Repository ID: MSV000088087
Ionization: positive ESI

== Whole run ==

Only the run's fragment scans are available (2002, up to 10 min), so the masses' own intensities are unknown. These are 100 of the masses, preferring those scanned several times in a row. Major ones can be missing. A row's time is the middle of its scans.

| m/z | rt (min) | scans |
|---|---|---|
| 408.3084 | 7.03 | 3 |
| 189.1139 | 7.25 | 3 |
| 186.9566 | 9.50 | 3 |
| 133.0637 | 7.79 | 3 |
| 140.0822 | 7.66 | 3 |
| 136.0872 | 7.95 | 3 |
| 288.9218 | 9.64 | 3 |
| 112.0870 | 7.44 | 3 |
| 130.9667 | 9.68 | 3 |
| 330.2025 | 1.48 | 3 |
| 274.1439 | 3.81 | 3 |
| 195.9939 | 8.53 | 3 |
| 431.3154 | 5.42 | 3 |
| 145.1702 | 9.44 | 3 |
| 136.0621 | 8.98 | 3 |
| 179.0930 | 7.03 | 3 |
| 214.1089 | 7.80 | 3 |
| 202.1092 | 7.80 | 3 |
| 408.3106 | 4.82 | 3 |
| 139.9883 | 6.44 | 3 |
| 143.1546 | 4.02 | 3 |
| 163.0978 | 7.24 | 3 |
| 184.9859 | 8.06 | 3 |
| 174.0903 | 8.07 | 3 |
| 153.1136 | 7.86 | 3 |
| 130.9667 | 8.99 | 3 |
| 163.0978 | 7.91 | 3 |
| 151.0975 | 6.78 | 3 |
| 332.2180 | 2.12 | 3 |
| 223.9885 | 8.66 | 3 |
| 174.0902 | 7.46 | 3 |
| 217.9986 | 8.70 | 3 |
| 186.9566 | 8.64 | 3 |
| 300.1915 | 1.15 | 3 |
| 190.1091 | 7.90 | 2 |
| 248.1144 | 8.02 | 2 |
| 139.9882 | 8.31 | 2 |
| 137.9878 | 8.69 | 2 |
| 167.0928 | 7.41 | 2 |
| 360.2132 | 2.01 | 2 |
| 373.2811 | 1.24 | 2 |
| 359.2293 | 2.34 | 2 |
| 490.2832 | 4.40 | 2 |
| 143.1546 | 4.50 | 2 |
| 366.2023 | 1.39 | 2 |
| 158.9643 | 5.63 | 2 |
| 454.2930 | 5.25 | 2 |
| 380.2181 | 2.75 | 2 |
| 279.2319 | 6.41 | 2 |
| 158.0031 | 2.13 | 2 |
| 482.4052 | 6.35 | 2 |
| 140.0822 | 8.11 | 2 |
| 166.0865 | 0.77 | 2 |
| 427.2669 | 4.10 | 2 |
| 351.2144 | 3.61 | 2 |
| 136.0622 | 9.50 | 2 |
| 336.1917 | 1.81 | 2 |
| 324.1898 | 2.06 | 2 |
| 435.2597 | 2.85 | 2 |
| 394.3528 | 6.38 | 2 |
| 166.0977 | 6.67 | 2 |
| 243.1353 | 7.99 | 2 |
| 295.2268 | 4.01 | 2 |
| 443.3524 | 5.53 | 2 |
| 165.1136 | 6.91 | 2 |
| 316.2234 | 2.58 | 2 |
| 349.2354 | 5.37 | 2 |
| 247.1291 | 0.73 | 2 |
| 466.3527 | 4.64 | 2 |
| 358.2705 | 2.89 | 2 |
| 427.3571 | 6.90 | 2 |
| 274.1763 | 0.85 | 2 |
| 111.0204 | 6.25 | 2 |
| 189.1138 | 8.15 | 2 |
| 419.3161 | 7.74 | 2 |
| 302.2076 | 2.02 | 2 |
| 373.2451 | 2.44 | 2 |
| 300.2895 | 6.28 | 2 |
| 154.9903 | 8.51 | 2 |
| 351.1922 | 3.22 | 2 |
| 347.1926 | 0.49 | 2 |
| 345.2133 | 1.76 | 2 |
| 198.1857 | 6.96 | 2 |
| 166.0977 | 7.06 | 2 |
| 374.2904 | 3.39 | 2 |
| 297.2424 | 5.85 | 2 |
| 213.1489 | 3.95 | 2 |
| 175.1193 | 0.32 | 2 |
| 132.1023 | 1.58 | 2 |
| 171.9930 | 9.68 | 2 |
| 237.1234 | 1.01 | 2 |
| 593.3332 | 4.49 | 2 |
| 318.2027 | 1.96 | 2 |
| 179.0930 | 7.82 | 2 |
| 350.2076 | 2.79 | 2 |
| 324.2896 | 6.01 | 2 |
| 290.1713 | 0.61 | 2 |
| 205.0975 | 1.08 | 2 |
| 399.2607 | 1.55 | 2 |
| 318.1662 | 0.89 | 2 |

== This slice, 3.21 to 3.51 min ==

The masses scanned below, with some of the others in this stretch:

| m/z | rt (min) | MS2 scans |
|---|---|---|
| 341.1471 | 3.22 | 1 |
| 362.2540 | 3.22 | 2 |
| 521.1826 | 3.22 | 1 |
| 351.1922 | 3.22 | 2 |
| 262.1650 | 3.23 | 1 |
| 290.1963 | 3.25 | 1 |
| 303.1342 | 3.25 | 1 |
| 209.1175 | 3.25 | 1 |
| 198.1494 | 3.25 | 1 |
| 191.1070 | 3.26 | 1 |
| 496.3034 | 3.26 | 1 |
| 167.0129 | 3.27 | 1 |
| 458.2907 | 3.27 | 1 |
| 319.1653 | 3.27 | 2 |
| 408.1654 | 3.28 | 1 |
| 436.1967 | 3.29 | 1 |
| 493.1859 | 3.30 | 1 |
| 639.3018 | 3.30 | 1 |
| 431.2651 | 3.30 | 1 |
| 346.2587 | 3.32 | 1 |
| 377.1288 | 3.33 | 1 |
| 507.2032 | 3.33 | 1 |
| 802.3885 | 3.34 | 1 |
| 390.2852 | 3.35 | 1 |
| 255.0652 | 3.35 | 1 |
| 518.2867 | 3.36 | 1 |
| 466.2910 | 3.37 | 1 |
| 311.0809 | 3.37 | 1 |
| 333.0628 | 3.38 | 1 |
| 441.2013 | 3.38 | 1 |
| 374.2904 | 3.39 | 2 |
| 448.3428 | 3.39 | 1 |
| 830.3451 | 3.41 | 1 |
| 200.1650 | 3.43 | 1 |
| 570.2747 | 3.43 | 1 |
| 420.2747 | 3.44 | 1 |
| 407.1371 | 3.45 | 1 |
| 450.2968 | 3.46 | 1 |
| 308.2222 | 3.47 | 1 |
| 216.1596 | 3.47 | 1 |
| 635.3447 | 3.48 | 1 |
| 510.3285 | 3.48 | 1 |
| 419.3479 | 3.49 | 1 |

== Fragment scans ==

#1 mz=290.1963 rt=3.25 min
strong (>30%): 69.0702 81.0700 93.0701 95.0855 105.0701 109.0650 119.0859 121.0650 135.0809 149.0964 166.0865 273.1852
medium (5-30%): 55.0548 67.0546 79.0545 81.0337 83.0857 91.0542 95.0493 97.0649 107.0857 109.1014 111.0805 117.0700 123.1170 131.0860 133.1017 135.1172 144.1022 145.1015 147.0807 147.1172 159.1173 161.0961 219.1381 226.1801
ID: Best ion formula, uncertain: C14H28NO5+. This ion alone may not settle the call.

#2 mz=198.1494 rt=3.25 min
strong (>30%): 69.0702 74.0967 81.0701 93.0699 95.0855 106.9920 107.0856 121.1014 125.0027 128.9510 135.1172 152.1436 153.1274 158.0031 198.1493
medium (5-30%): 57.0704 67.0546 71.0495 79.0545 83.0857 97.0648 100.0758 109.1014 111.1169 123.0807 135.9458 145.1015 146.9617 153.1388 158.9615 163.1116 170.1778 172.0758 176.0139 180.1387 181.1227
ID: Best ion formula, uncertain: C11H20NO2+. A better scan would help confirm this.

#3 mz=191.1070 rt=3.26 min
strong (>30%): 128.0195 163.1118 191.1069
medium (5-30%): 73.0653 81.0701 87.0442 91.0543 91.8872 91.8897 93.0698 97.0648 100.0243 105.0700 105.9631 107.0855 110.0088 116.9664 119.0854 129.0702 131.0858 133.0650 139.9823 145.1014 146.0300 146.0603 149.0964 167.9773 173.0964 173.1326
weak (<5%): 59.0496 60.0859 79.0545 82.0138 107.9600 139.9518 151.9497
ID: The ion is C12H15O2+. A better scan would help confirm this. Some main peaks are unassigned, so the spectrum may be mixed.

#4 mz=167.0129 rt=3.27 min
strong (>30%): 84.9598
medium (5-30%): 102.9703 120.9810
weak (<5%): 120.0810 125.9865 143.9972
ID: Likely inorganic or metal-containing ion.

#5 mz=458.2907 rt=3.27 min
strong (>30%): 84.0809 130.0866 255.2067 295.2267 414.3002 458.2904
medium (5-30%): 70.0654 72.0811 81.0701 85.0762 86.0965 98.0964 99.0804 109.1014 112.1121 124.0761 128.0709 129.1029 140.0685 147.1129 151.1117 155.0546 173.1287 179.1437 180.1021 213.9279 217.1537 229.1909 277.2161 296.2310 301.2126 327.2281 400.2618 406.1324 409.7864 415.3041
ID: Assigned product ions: 295.2267 C18H31O3+, 84.0809 C5H10N+. Best ion formula, uncertain: C27H40NO5+.
Possible structures for C27H36O5 [M+NH4]+ (probability):
- Scopadulin, CC1(O)CCC23CC1CC2CC(OC(=O)c1ccccc1)C1C(C)(C(=O)O)CCCC13C (14%)
- none of these (86%)

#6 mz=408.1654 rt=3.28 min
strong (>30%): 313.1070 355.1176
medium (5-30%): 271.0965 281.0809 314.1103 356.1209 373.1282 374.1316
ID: [M+NH4]+ of C20H22O8; best candidate, uncertain: COc1cc(CCC(=O)O)cc(-c2cc(CCC(=O)O)cc(OC)c2O)c1O.
Possible structures for C20H22O8 [M+NH4]+ (probability):
- COc1cc(CCC(=O)O)cc(-c2cc(CCC(=O)O)cc(OC)c2O)c1O (64%)
- none of these (36%)

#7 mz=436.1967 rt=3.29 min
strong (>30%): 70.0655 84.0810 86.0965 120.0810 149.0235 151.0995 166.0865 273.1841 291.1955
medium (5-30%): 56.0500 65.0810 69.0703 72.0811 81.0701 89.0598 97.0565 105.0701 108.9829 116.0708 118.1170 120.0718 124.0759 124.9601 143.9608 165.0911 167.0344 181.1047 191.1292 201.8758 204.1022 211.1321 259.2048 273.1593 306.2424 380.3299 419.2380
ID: Best ion formula, uncertain: C22H30NO8+.

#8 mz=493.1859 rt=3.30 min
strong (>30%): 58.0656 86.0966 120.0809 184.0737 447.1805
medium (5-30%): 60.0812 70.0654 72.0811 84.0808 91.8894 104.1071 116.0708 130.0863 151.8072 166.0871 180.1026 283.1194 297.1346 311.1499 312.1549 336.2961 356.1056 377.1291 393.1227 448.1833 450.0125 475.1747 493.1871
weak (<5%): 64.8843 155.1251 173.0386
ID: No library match. No confident formula. Neutral losses: CH2O2 to 447.1805. Low-mass fragments fit 120.0809 C8H10N+, 104.1071 C5H14NO+, 86.0966 C5H12N+, 70.0654 C4H8N+, 58.0656 C3H8N+. Often a marker: 120.0809 (phenylalanine immonium), 104.1071 (choline); isomers are possible.

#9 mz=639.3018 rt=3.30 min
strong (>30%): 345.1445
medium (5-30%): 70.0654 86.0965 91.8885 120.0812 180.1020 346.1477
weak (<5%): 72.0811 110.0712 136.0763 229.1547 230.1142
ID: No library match. No confident formula. Low-mass fragments fit 120.0812 C8H10N+, 86.0965 C5H12N+, 70.0654 C4H8N+. Often a marker: 70.0654 (proline immonium); isomers are possible.

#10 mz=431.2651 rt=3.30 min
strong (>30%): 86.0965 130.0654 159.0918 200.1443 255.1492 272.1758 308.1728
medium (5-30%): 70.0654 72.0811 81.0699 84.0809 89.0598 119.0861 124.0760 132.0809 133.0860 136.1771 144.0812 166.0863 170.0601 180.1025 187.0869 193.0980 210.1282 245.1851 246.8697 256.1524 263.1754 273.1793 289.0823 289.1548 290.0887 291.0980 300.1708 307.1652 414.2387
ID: Fragment formulas: 272.1758 C16H22N3O+, 255.1492 C16H19N2O+, 200.1443 C14H18N+, 159.0918 C10H11N2+, 130.0654 C9H8N+, 86.0965 C5H12N+. [M+H]+ of C23H34N4O4; a weak lead is CCC(C)C(NC(=O)C(N)Cc1c[nH]c2ccccc12)C(=O)NC(CC(C)C)C(=O)O or something close to it.
Possible structures for C23H34N4O4 [M+H]+ (probability):
- CCC(C)C(NC(=O)C(N)Cc1c[nH]c2ccccc12)C(=O)NC(CC(C)C)C(=O)O (12%)
- CCC(C)C(NC(=O)C(CC(C)C)NC(=O)C(N)Cc1c[nH]c2ccccc12)C(=O)O (11%)
- CCC(C)C(NC(=O)C(NC(=O)C(N)Cc1c[nH]c2ccccc12)C(C)CC)C(=O)O (9%)
- CC(C)CC(NC(=O)C(CC(C)C)NC(=O)C(N)Cc1c[nH]c2ccccc12)C(=O)O (9%)
- none of these (59%)

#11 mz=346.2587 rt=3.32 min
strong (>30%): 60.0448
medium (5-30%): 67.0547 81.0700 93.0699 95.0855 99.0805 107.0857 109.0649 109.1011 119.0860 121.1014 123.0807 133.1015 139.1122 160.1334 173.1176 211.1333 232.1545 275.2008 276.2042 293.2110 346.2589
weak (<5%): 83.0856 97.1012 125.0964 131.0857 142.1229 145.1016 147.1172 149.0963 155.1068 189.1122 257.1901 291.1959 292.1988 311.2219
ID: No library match. Candidate ion formulas, none certain: C18H36NO5+ 0.85. Low-mass fragments fit 173.1176 C9H17O3+, 160.1334 C8H18NO2+, 109.0649 C7H9O+, 107.0857 C8H11+, 60.0448 C2H6NO+.

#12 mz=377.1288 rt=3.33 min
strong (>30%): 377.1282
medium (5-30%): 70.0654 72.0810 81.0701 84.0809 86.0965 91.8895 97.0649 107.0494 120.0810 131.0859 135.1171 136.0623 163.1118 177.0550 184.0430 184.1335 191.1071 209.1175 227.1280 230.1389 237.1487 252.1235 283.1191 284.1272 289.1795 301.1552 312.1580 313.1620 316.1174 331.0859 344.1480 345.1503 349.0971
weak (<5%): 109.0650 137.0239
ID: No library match. No confident formula. Neutral losses: C2H4 to 349.0971. Low-mass fragments fit 163.1118 C11H15O+, 136.0623 C5H6N5+, 120.0810 C8H10N+, 84.0809 C5H10N+, 70.0654 C4H8N+. Often a marker: 136.0623 (protonated adenine), 120.0810 (phenylalanine immonium), 84.0809 (lysine or pipecolate immonium); isomers are possible.

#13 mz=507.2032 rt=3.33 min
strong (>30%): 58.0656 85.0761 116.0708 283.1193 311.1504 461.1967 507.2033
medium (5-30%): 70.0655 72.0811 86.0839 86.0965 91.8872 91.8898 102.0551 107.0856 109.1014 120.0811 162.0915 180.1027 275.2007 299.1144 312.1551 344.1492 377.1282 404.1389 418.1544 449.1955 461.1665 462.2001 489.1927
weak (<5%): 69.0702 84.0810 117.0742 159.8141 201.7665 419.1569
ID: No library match. Candidate ion formulas, none certain: C30H27N4O4+ 0.59. Top candidate: [M+H]+ of C30H26N4O4. Low-mass fragments fit 116.0708 C5H10NO2+, 86.0965 C5H12N+, 85.0761 C4H9N2+, 70.0655 C4H8N+, 58.0656 C3H8N+. Often a marker: 86.0965 (leucine or isoleucine immonium), 70.0655 (proline immonium); isomers are possible.

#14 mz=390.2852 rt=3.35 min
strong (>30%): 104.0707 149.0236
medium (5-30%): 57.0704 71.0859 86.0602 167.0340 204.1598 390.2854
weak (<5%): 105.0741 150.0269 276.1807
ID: Best ion formula, uncertain: C20H40NO6+. This ion alone may not settle the call.

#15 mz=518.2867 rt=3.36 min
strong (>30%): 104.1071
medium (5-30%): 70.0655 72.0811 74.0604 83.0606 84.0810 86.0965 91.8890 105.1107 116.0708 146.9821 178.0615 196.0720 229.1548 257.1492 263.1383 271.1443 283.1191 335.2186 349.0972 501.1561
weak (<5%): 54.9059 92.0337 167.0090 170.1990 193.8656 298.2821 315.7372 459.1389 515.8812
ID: Ion C23H46NNaO8P+, likely [M+Na]+ of C23H46NO8P; structure open. A better scan would help confirm this.

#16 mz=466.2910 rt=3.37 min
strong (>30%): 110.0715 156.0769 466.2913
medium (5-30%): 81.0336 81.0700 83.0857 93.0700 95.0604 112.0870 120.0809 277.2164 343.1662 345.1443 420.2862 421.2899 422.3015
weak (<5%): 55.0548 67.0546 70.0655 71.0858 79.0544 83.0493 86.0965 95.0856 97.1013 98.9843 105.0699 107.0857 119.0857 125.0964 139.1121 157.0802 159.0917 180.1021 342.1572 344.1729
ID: Peaks explained: 420.2862 C23H38N3O4+, 156.0769 C6H10N3O2+, 110.0715 C5H8N3+, 95.0604 C5H7N2+. Best ion formula, uncertain: C24H40N3O6+.

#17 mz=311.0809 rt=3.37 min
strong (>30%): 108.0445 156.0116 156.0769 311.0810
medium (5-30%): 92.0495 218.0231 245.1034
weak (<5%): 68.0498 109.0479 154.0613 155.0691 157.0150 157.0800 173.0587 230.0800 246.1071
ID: Neutral formula C12H14N4O4S ([M+H]+); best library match Sulfadimethoxine, SMILES COc1cc(NS(=O)(=O)c2ccc(N)cc2)nc(OC)n1. Alternative with the same formula: Sulfadoxine (COc1ncnc(NS(=O)(=O)c2ccc(N)cc2)c1OC).

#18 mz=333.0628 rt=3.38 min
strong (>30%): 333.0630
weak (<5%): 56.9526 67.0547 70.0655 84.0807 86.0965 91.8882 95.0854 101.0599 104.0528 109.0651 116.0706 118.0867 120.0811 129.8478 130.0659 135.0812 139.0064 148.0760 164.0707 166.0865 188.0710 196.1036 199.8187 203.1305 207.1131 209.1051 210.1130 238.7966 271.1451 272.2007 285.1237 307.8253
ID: Comes out with scan 17, and together they fit one molecule, C12H14N4O4S, as [M+H]+ there and [M+Na]+ here. Likely Sulfadimethoxine, COc1cc(NS(=O)(=O)c2ccc(N)cc2)nc(OC)n1 (C12H14N4O4S, [M+Na]+). A better scan would help confirm this.
Possible structures for C12H14N4O4S [M+Na]+ (probability):
- Sulfadimethoxine, COc1cc(NS(=O)(=O)c2ccc(N)cc2)nc(OC)n1 (80%)
- none of these (20%)

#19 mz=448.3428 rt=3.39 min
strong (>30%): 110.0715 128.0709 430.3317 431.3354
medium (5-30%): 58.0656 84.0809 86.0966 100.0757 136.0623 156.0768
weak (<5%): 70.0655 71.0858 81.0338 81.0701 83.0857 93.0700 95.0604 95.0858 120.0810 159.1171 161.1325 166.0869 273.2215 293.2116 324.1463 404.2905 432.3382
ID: Fragments: 430.3317 C27H44NO3+, 128.0709 C6H10NO2+. Best ion formula, uncertain: C27H46NO4+. Class: Steroids and steroid derivatives.

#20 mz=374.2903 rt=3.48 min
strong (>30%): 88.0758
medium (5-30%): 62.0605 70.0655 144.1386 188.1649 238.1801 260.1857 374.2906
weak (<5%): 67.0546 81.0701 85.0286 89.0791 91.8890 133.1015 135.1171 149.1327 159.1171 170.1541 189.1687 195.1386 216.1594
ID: Ion C20H40NO5+, likely [M+H]+ of C20H39NO5; structure open.

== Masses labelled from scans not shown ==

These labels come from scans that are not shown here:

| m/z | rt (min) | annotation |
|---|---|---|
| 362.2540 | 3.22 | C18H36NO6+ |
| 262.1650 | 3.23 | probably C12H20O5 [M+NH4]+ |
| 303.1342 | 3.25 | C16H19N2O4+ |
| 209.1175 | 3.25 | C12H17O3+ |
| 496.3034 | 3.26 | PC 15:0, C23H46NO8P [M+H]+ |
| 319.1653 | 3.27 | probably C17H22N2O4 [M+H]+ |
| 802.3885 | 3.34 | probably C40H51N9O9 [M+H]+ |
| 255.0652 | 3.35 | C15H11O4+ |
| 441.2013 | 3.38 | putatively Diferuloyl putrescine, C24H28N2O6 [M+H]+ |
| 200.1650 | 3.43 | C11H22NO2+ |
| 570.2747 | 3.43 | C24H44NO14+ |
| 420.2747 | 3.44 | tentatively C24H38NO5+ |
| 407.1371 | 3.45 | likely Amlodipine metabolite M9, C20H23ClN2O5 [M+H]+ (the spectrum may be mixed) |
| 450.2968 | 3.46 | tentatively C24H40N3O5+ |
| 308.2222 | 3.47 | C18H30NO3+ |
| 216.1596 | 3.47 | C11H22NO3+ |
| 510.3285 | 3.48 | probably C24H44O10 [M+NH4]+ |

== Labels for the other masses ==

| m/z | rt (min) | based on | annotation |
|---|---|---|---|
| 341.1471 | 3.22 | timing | probably [M+Na]+ of the molecule that gives 319.1653 (C17H22N2O4) |
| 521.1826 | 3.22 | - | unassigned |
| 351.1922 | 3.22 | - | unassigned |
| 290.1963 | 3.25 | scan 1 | tentatively C14H28NO5+ |
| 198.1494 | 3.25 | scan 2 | tentatively C11H20NO2+ |
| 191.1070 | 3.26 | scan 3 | probably C12H15O2+ (the spectrum may be mixed) |
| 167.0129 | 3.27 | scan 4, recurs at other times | probably an inorganic or metal-containing ion (perhaps background, or a peak's tail) |
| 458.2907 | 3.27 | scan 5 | tentatively C27H40NO5+ |
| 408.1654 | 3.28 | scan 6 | tentatively COc1cc(CCC(=O)O)cc(-c2cc(CCC(=O)O)cc(OC)c2O)c1O, C20H22O8 [M+NH4]+ |
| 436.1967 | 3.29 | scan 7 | tentatively C22H30NO8+ |
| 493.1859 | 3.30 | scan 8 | unassigned |
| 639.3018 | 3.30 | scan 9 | unassigned |
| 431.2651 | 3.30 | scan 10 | tentatively CCC(C)C(NC(=O)C(N)Cc1c[nH]c2ccccc12)C(=O)NC(CC(C)C)C(=O)O or an isomer, C23H34N4O4 [M+H]+ |
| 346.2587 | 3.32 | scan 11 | unassigned |
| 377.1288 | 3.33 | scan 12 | unassigned |
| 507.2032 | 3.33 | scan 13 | unassigned |
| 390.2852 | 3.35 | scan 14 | tentatively C20H40NO6+ |
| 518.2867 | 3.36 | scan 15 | probably C23H46NO8P [M+Na]+ |
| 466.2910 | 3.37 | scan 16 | tentatively C24H40N3O6+ |
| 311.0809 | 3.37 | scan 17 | putatively Sulfadimethoxine or an isomer, C12H14N4O4S [M+H]+, often an added standard |
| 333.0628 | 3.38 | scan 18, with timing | probably [M+Na]+ of the molecule that gives 311.0809 (putatively Sulfadimethoxine or an isomer), often an added standard |
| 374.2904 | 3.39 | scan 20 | probably C20H39NO5 [M+H]+ |
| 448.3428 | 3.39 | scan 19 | tentatively C27H46NO4+ |
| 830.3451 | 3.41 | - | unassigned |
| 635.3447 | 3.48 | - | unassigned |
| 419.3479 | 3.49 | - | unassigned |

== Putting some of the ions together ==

- At 3.27 min, 2 masses probably come from one molecule, C17H22N2O4: 319.1653 [M+H]+ and 341.1471 [M+Na]+.
- At 3.37 min, 2 masses probably come from one molecule, putatively Sulfadimethoxine or an isomer (C12H14N4O4S), often an added standard: 311.0809 [M+H]+ and 333.0628 [M+Na]+.